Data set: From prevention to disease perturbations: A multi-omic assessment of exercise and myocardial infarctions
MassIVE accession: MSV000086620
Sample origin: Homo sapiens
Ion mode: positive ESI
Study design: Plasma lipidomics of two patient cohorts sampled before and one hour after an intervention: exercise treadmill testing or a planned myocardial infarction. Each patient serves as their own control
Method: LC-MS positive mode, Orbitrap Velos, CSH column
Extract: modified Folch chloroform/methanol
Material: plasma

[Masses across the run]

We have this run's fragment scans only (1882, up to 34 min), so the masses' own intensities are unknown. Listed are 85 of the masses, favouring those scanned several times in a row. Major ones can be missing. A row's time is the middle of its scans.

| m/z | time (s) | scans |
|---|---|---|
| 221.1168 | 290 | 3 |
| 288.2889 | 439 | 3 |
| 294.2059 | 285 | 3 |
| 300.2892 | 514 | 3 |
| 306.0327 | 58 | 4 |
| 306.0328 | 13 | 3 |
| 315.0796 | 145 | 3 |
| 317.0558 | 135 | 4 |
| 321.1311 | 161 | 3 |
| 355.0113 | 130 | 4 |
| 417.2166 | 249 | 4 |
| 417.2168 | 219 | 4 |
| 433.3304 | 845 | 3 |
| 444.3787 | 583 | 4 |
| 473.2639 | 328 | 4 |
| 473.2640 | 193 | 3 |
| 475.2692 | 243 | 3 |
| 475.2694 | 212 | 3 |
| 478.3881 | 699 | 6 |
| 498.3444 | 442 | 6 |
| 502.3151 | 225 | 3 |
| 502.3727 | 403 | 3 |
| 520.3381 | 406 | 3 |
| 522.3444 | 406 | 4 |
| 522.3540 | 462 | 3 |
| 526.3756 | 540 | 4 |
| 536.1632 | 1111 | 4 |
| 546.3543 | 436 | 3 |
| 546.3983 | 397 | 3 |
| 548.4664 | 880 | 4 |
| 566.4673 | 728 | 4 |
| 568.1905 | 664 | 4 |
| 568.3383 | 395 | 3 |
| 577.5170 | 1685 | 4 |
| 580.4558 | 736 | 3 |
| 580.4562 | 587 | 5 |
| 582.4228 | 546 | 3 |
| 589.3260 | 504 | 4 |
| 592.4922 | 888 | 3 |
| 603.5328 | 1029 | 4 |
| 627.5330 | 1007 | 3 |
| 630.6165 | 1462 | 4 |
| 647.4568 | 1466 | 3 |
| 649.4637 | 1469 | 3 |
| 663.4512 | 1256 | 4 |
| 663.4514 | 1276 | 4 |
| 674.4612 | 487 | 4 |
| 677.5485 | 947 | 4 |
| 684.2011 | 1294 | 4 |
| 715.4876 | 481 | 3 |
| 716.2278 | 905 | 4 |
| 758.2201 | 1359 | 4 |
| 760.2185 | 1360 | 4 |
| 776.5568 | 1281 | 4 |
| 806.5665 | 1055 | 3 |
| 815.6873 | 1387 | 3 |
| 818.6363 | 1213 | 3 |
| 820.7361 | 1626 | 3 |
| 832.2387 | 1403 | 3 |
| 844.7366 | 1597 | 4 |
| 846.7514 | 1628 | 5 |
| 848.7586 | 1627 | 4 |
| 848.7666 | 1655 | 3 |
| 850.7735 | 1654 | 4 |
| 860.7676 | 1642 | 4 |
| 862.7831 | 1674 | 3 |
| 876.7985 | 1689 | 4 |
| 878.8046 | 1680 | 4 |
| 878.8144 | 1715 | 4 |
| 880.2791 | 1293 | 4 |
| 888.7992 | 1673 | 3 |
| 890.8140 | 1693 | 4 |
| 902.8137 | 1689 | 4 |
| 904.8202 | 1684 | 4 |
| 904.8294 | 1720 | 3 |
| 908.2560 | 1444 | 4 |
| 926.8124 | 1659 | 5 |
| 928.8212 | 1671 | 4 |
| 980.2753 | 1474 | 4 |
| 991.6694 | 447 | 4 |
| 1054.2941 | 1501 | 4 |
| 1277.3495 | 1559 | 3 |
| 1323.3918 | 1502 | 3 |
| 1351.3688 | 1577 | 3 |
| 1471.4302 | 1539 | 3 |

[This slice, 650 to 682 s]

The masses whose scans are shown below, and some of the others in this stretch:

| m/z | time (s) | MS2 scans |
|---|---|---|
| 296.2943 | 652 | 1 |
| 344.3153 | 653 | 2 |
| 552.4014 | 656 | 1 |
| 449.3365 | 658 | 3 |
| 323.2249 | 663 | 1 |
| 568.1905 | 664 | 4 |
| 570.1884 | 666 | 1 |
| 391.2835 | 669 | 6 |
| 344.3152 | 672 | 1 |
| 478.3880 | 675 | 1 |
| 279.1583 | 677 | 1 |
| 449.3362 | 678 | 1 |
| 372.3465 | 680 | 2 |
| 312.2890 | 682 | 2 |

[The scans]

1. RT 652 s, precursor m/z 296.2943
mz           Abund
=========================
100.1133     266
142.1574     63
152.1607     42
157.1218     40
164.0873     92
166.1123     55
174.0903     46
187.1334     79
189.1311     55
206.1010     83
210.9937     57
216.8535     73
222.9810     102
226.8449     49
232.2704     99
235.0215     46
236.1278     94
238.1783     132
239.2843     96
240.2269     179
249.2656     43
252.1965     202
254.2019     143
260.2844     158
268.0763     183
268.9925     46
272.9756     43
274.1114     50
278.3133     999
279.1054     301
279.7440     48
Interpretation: Ion formula probably C19H38NO+. This scan alone may not settle the call. Some main peaks are unassigned, so the spectrum may be mixed.

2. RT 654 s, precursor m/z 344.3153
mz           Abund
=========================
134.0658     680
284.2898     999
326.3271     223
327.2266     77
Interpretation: Ion formula probably C20H42NO3+.

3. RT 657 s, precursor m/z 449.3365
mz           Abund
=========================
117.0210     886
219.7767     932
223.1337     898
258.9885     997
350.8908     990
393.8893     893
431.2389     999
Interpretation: Ion formula probably C26H45N2O4+. This scan alone may not settle the call.

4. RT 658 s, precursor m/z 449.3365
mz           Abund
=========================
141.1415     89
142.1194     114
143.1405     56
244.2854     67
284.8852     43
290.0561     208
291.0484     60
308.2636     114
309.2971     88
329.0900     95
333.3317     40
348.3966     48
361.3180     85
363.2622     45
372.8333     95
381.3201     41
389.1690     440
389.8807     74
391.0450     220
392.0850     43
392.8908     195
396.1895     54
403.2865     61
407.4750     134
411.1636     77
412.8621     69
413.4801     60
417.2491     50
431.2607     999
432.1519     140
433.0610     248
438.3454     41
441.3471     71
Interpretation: Ion formula probably C26H45N2O4+. This scan alone may not settle the call. Some main peaks are unassigned, so the spectrum may be mixed.

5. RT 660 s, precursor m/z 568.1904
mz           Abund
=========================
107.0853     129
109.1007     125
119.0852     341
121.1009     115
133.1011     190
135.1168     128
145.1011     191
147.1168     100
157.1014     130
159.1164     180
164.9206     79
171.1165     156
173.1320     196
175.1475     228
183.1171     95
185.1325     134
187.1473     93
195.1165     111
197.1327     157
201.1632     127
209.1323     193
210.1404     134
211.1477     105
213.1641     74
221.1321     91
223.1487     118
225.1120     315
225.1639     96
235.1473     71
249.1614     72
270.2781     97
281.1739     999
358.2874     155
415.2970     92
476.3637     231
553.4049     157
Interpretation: Reads as siloxane background ion. This scan alone may not settle the call. Estimated probability 0.93.

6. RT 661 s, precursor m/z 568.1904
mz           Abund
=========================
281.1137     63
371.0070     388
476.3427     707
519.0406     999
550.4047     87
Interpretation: Reads as siloxane background ion. This scan alone may not settle the call. Estimated probability 0.93.

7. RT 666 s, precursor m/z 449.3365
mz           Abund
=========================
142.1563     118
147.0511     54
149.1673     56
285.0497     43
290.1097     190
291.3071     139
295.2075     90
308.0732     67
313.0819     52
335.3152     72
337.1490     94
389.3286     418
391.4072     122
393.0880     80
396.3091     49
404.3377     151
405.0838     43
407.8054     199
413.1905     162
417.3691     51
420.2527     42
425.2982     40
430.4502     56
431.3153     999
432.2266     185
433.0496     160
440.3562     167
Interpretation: Ion formula probably C26H45N2O4+. This scan alone may not settle the call. Some main peaks are unassigned, so the spectrum may be mixed.

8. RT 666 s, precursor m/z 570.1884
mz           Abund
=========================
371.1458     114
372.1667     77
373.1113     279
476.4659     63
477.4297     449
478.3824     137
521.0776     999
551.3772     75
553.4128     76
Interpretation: Ion formula probably C28H32N3O8S+. This scan alone may not settle the call. Some main peaks are unassigned, so the spectrum may be mixed.

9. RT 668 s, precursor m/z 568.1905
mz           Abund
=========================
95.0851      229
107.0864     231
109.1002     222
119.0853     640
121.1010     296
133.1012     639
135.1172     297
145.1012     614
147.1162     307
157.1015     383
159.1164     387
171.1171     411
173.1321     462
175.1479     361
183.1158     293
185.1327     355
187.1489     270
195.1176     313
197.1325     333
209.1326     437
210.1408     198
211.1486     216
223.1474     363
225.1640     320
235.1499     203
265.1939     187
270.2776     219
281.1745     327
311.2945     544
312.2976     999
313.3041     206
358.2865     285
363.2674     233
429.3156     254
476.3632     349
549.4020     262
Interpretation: Reads as siloxane background ion. This scan alone may not settle the call. Estimated probability 0.93.

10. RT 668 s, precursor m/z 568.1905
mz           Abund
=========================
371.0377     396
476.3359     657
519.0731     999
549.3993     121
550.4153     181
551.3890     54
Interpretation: Reads as siloxane background ion. This scan alone may not settle the call. Estimated probability 0.93.

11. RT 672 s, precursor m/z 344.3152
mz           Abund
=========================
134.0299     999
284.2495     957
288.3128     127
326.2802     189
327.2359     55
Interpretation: The ion is C20H42NO3+. This scan alone may not settle the call.

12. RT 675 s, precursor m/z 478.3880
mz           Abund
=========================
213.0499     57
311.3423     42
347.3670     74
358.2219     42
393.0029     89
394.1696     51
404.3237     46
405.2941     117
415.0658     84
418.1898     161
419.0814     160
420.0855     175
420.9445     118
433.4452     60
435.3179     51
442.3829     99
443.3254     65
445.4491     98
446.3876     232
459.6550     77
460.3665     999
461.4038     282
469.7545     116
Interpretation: Ion formula probably C29H52NO4+. Some main peaks are unassigned, so the spectrum may be mixed.

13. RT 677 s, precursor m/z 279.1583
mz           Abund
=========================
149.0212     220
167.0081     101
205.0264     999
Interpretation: Ion formula probably C16H23O4+. Some main peaks are unassigned, so the spectrum may be mixed.

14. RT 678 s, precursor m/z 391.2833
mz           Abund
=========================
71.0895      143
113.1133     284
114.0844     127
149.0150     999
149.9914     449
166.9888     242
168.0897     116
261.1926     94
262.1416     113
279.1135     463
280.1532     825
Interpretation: Ion formula probably C24H39O4+. This scan alone may not settle the call. Some main peaks are unassigned, so the spectrum may be mixed.

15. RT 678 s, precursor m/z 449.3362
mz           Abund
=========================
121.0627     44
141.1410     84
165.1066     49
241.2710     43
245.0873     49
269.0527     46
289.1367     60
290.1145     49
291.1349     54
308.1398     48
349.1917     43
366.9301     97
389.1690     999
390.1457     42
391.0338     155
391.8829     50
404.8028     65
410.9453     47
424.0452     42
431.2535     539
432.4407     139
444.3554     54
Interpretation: Ion formula probably C26H45N2O4+. This scan alone may not settle the call. Some main peaks are unassigned, so the spectrum may be mixed.

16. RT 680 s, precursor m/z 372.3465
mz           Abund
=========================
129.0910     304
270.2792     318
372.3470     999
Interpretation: The ion is C22H46NO3+. This scan alone may not settle the call. Estimated probability 0.91.
Assigned peaks: 129.0910: C7H13O2+ | 270.2792: C17H36NO+ (loss of C5H10O2) | 372.3470: C22H46NO3+ (precursor)

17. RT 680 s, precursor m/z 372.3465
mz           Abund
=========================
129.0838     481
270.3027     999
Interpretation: Ion formula probably C22H46NO3+. This scan alone may not settle the call.

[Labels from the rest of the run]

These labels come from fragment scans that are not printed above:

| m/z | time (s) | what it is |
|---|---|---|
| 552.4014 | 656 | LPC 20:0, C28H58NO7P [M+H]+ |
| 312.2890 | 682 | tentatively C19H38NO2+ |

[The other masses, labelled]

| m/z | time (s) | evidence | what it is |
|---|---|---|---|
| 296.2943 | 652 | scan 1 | tentatively C19H38NO+ (the spectrum may be mixed) |
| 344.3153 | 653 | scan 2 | tentatively C20H42NO3+ |
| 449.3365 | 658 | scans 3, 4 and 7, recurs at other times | tentatively C26H45N2O4+ (perhaps background, or a peak's tail) |
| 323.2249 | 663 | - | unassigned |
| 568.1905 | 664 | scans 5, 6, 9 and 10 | probably a siloxane background ion |
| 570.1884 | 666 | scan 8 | tentatively C28H32N3O8S+ (the spectrum may be mixed) |
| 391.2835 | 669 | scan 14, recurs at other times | tentatively C24H39O4+ (the spectrum may be mixed) (perhaps background, or a peak's tail) |
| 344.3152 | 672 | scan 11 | probably C20H42NO3+ |
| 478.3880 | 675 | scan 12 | tentatively C29H52NO4+ (the spectrum may be mixed) |
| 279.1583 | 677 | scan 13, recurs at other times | tentatively C16H23O4+ (the spectrum may be mixed) (perhaps background, or a peak's tail) |
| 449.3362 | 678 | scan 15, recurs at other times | tentatively C26H45N2O4+ (the spectrum may be mixed) (perhaps background, or a peak's tail) |
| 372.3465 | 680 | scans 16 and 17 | probably C22H46NO3+ |